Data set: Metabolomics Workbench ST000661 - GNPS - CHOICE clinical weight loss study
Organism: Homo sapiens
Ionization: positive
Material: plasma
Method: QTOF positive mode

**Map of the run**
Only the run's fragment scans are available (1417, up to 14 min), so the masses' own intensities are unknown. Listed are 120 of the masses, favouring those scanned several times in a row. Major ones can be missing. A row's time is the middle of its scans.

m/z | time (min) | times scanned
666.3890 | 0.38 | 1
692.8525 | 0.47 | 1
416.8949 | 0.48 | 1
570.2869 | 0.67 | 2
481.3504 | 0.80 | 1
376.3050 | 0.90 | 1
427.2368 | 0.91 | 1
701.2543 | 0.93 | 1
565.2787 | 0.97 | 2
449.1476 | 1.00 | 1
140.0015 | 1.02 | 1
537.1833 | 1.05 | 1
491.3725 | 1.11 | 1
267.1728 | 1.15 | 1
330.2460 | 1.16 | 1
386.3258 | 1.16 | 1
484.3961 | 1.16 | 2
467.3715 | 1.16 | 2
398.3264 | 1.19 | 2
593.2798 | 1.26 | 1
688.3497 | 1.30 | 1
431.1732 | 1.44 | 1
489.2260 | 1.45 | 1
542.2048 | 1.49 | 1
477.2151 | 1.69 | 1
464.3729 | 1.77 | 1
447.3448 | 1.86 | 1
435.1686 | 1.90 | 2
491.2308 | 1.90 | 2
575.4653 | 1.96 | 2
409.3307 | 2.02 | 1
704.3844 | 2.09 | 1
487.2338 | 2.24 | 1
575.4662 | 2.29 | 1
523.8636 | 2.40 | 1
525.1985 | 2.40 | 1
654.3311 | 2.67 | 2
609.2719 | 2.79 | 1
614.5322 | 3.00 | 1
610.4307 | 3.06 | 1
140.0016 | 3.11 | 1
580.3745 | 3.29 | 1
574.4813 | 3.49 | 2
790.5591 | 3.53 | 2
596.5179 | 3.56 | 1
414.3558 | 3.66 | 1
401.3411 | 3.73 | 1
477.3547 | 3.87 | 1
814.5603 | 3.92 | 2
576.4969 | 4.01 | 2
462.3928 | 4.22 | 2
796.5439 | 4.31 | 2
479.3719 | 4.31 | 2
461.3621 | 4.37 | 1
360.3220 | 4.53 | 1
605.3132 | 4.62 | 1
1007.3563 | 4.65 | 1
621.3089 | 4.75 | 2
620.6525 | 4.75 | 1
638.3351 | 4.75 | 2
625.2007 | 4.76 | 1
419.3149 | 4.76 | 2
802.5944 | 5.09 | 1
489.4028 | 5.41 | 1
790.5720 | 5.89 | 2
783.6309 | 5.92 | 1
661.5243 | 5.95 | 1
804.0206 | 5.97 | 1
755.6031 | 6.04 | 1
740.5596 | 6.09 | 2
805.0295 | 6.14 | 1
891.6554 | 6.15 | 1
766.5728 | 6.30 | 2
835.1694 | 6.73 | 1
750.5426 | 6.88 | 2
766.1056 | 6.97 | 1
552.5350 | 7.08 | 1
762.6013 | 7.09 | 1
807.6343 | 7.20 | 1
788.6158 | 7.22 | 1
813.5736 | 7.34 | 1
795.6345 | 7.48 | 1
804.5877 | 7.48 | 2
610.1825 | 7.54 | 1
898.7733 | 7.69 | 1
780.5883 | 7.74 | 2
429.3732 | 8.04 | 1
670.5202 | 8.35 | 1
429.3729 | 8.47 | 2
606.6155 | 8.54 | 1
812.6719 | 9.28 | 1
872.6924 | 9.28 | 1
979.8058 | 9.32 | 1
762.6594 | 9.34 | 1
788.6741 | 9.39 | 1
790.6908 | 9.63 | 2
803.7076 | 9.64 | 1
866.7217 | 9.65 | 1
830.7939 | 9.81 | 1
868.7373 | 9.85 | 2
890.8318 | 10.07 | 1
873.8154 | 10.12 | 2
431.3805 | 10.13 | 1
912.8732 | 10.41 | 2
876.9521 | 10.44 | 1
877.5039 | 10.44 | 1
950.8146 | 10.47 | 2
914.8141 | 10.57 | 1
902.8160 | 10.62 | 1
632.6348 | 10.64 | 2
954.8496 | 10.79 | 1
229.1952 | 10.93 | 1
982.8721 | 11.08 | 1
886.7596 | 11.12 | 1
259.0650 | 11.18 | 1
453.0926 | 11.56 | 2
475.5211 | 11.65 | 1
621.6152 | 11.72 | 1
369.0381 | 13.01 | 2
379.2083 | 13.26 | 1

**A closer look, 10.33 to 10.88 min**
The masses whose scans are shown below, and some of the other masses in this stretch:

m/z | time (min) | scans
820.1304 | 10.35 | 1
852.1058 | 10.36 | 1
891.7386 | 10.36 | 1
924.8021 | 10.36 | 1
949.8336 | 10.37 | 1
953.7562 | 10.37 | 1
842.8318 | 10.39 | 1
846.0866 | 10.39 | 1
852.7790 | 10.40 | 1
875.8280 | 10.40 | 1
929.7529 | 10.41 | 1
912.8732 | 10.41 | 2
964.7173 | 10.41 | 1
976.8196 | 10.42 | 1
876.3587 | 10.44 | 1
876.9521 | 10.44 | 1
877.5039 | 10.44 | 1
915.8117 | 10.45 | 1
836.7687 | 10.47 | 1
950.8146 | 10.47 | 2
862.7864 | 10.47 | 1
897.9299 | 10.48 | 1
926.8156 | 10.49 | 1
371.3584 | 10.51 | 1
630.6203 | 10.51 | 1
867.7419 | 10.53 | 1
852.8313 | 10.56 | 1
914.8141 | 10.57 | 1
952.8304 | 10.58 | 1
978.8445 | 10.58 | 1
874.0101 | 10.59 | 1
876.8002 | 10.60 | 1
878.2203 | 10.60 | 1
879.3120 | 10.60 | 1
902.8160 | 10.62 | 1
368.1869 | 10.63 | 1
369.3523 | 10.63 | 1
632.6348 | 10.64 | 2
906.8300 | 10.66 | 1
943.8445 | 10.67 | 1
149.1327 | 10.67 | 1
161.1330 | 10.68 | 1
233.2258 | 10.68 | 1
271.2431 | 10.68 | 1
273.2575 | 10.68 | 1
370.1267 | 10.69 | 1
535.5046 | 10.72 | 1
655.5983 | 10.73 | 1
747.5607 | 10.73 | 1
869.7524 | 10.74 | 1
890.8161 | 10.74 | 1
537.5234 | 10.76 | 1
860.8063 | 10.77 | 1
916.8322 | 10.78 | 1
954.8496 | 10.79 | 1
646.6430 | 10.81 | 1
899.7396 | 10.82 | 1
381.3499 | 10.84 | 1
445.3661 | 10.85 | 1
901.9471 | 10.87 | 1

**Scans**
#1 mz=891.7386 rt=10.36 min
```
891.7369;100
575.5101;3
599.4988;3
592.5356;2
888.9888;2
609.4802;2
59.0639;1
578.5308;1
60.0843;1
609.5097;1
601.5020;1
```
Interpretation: Tentative composition C56H100NaO6+.

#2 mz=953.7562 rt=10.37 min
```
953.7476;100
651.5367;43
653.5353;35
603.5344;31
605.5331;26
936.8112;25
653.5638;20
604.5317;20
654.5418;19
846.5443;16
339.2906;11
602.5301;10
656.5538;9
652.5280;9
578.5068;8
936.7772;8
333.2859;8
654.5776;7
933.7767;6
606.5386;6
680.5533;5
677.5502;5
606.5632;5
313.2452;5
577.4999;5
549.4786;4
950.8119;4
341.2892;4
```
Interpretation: Tentative composition C63H101O6+.

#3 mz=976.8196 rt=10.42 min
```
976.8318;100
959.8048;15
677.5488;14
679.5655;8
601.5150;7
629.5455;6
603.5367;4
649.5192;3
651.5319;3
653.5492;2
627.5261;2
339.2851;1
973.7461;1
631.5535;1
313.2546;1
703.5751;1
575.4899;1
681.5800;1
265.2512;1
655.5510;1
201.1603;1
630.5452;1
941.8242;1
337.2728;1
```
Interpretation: Composition C63H108NO6+; not identified further. Likely class: Glycerolipids. What was isolated is the M+2 isotope of that ion.

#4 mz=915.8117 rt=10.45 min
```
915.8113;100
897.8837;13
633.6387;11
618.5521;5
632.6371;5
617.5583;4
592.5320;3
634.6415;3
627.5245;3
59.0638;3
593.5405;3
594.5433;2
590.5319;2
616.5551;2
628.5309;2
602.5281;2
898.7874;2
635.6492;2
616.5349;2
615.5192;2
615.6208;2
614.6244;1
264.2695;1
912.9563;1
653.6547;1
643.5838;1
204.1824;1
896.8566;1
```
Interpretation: Tentative composition C57H107N2O6+. Another ion of the same compound would help confirm this.
Assigned peaks:
m/z 264.2695 C18H34N+
m/z 592.5320 C37H70NO4+
m/z 594.5433 C37H72NO4+
m/z 602.5281 C39H70O4+•
m/z 614.6244 C42H80NO+
m/z 615.5192 C39H69NO4+•
m/z 615.6208 C41H79N2O+
m/z 616.5551 C39H72N2O3+•
m/z 627.5245 C40H69NO4+•
m/z 628.5309 C40H70NO4+
m/z 632.6371 C42H82NO2+
m/z 635.6492 C46H83+
m/z 643.5838 C39H79O6+
m/z 653.6547 C41H85N2O3+
m/z 898.7874 C57H104NO6+ (loss of NH3)
m/z 915.8113 C57H107N2O6+ precursor

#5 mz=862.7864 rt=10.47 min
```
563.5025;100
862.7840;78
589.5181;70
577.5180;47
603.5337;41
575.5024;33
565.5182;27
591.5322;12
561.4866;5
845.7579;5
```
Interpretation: [M+NH4]+ of TG 51:2, C54H100O6 (rule-based lipid annotation). Sum composition; the individual chains are not resolved.
Assigned peaks:
m/z 561.4866 C36H65O4+
m/z 563.5025 C36H67O4+
m/z 565.5182 C36H69O4+
m/z 575.5024 C37H67O4+
m/z 577.5180 C37H69O4+
m/z 589.5181 C38H69O4+
m/z 591.5322 C38H71O4+
m/z 603.5337 C39H71O4+
m/z 845.7579 C54H101O6+ (loss of NH3)
m/z 862.7840 C54H104NO6+ precursor

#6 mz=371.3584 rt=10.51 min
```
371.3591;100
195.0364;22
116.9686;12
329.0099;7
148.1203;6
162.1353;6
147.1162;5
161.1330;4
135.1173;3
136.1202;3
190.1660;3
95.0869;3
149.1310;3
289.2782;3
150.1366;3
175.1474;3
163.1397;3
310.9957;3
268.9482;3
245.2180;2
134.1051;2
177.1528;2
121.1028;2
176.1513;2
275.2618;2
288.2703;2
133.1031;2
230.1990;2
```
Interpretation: Fragments with one fitting formula: 161.1330 C12H17+, 147.1162 C11H15+, 135.1173 C10H15+.

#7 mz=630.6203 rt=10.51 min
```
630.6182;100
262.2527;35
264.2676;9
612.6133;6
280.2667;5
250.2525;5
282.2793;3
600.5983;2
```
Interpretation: Tentatively the lipid Cer 42:2;O2 (C42H81NO3, [M+H-H2O]+).
Assigned peaks:
m/z 250.2525 C17H32N+
m/z 262.2527 C18H32N+
m/z 264.2676 C18H34N+
m/z 282.2793 C18H36NO+
m/z 630.6182 C42H80NO2+ precursor

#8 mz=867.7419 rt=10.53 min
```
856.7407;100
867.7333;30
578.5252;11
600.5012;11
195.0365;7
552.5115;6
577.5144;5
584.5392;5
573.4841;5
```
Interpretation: Appears at about the same time as scan 5, and together they fit one molecule, C54H100O6, as [M+NH4]+ there and [M+Na]+ here. The ion is then C54H100NaO6+.

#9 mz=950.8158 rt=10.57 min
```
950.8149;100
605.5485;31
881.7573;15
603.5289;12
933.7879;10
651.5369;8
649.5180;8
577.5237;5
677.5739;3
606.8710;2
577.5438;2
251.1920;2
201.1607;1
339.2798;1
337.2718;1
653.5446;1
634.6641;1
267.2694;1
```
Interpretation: Lipid: TG 58:7 (C61H104O6, [M+NH4]+).
Assigned peaks:
m/z 267.2694 C18H35O+
m/z 577.5237 C40H67NO+•
m/z 605.5485 C39H73O4+
m/z 649.5180 C43H69O4+
m/z 651.5369 C43H71O4+
m/z 881.7573 C57H101O6+ (loss of C4H7N)
m/z 933.7879 C61H105O6+ (loss of NH3)
m/z 950.8149 C61H108NO6+ precursor

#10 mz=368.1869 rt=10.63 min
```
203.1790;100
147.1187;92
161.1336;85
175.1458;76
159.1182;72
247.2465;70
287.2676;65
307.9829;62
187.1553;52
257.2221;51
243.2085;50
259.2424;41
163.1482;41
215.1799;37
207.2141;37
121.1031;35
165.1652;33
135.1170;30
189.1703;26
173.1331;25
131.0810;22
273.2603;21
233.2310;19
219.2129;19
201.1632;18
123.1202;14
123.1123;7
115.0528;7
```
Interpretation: Tentative composition C22H26NO4+. This scan alone may not settle the call.

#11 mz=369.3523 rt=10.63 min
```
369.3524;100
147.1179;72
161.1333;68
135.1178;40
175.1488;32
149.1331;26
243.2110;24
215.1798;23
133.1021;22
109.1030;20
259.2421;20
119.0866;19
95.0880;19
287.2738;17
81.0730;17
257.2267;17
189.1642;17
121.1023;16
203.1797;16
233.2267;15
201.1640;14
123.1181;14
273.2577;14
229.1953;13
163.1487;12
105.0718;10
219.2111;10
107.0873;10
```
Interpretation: Composition C27H45+; not identified further. Likely class: Steroids and steroid derivatives.
Assigned peaks:
m/z 133.1021 C10H13+
m/z 149.1331 C11H17+
m/z 161.1333 C12H17+
m/z 163.1487 C12H19+
m/z 175.1488 C13H19+
m/z 189.1642 C14H21+
m/z 201.1640 C15H21+
m/z 203.1797 C15H23+
m/z 215.1798 C16H23+
m/z 219.2111 C16H27+
m/z 229.1953 C17H25+
m/z 233.2267 C17H29+
m/z 243.2110 C18H27+
m/z 257.2267 C19H29+
m/z 259.2421 C19H31+
m/z 273.2577 C20H33+ (loss of C7H12)
m/z 287.2738 C21H35+ (loss of C6H10)
m/z 369.3524 C27H45+ precursor

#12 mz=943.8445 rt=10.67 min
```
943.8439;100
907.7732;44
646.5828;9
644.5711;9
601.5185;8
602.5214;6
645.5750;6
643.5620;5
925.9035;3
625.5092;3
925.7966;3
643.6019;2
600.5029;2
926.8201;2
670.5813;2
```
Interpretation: Composition C59H111N2O6+; not identified further. Another ion of the same compound would help confirm this.

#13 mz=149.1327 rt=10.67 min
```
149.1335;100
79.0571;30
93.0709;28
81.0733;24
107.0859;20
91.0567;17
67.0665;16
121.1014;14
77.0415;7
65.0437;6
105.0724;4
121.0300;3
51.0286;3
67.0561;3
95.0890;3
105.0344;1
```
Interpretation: Composition C11H17+; not identified further.

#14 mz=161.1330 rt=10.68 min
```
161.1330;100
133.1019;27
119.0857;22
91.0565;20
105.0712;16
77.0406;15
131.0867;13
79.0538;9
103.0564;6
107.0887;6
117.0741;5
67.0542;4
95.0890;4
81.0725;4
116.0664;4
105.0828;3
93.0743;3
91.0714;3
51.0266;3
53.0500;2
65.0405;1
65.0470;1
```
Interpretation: Tentative composition C12H17+. This scan alone may not settle the call.

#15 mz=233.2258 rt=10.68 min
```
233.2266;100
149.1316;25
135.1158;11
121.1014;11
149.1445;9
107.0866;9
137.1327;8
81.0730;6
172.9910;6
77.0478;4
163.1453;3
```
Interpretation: Tentative composition C17H29+.

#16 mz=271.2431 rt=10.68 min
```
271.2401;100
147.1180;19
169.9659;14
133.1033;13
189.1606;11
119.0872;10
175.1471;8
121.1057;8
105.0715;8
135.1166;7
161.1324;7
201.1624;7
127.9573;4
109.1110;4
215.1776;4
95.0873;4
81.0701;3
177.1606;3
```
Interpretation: Fragments with one fitting formula: 161.1324 C12H17+, 135.1166 C10H15+, 81.0701 C6H9+.

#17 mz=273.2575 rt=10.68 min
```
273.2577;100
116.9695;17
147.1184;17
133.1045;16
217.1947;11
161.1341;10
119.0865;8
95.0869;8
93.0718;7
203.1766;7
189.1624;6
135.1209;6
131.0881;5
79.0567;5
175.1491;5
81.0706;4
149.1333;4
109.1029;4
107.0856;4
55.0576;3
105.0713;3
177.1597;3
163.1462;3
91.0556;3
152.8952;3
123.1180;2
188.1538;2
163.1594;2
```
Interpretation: Tentative composition C20H33+.

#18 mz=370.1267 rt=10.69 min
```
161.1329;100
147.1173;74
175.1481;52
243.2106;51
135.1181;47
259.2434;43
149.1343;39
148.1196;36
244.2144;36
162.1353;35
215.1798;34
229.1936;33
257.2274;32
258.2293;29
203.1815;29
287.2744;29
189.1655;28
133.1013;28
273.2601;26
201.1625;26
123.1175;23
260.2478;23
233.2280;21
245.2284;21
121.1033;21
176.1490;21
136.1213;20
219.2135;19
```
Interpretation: Fragments with one fitting formula: 161.1329 C12H17+, 147.1173 C11H15+, 133.1013 C10H13+, 123.1175 C9H15+.

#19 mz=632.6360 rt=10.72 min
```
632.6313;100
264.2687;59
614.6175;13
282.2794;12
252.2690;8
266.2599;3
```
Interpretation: Level 3: Cer 18:1;O2/24:0 | C42H83NO3 | [M+H-H2O]+.
Assigned peaks:
m/z 252.2690 C17H34N+
m/z 264.2687 C18H34N+
m/z 282.2794 C18H36NO+
m/z 632.6313 C42H82NO2+ precursor

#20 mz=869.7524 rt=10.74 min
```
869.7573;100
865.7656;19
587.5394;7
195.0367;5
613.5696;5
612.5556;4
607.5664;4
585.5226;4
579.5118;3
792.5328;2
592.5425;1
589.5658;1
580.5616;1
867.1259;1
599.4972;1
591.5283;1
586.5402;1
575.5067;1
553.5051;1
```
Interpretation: Composition C54H102NaO6+; not identified further. Another ion of the same compound would help confirm this.

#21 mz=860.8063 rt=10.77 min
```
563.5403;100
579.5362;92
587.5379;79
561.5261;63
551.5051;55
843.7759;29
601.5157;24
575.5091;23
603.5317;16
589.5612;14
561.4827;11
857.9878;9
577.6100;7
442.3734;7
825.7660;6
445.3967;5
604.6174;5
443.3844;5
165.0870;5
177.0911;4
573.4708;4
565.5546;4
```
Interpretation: Tentative composition C55H106NO5+.
Assigned peaks:
m/z 177.0911 C11H13O2+
m/z 551.5051 C35H67O4+
m/z 561.5261 C37H69O3+
m/z 563.5403 C37H71O3+
m/z 565.5546 C37H73O3+
m/z 579.5362 C37H71O4+
m/z 587.5379 C39H71O3+
m/z 603.5317 C39H71O4+
m/z 825.7660 C55H101O4+ (loss of H2O + NH3)
m/z 843.7759 C55H103O5+ (loss of NH3)

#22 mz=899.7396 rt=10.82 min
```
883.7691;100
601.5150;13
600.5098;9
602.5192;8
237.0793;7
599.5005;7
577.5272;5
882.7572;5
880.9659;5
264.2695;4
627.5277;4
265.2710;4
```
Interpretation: Tentative composition C55H104KO6+. Another ion of the same compound would help confirm this.

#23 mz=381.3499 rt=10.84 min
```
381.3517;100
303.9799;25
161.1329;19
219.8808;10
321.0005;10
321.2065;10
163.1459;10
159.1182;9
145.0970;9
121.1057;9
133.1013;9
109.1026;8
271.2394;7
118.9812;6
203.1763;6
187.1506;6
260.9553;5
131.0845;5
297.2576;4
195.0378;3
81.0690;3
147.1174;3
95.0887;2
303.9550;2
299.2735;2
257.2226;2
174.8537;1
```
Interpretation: Fragments with one fitting formula: 161.1329 C12H17+, 147.1174 C11H15+, 145.0970 C6H13N2O2+, 133.1013 C10H13+.

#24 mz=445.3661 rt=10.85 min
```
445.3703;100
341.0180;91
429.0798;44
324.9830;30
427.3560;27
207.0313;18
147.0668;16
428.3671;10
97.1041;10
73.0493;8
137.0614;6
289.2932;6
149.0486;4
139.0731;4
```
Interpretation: Composition C29H49O3+; not identified further. This scan alone may not settle the call. Much of the strong signal is not assigned to this ion.

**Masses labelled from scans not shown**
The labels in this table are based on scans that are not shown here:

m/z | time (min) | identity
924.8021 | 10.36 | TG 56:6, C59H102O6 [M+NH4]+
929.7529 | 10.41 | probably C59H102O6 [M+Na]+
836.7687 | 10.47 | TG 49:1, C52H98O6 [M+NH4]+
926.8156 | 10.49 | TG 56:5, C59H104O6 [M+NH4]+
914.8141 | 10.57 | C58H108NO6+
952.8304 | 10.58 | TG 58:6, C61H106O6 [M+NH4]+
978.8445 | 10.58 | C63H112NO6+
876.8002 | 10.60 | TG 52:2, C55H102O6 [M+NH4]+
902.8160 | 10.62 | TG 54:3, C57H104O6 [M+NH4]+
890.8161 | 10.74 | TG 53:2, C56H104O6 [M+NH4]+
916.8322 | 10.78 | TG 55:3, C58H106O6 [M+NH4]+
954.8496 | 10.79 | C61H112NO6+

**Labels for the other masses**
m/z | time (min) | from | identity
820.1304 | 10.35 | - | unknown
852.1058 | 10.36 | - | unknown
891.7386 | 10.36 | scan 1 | tentatively C56H100NaO6+
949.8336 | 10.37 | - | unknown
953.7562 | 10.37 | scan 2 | tentatively C63H101O6+
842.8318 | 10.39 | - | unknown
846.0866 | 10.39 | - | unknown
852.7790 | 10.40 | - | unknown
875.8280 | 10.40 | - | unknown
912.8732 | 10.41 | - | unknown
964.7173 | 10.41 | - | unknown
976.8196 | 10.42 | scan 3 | perhaps an isotope peak of C63H108NO6+
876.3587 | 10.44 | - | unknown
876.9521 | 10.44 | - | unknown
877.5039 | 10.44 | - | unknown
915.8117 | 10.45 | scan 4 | tentatively C57H107N2O6+
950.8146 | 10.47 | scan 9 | TG 58:7, C61H104O6 [M+NH4]+
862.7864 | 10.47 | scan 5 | TG 51:2, C54H100O6 [M+NH4]+
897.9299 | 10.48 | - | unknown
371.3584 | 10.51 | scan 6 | unknown
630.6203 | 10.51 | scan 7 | tentatively Cer 42:2;O2, C42H81NO3 [M+H-H2O]+
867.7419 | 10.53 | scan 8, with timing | probably [M+Na]+ of the molecule that gives 862.7864 (TG 51:2)
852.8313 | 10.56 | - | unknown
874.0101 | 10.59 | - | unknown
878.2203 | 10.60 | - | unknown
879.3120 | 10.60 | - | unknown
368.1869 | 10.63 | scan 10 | tentatively C22H26NO4+
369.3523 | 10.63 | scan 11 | C27H45+
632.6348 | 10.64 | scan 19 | Cer 18:1;O2/24:0, C42H83NO3 [M+H-H2O]+
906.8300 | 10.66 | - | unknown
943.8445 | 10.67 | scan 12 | probably C59H111N2O6+
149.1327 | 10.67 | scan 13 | probably C11H17+
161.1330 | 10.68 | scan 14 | tentatively C12H17+
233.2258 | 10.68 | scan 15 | tentatively C17H29+
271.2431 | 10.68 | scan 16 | unknown
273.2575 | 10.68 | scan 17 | tentatively C20H33+
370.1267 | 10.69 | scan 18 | unknown
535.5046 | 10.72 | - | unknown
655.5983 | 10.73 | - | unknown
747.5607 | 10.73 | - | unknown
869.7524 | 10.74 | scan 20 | probably C54H102NaO6+
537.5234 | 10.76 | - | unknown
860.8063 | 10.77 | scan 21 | tentatively C55H106NO5+
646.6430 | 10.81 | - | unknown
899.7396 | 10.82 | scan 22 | tentatively C55H104KO6+
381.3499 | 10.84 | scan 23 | unknown
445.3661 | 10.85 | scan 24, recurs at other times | probably C29H49O3+ (the spectrum may be mixed) (perhaps background, or a peak's tail)
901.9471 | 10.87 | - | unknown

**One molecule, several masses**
- At 10.47 min, 2 masses probably come from one molecule, TG 51:2 (C54H100O6): 862.7864 [M+NH4]+ and 867.7419 [M+Na]+.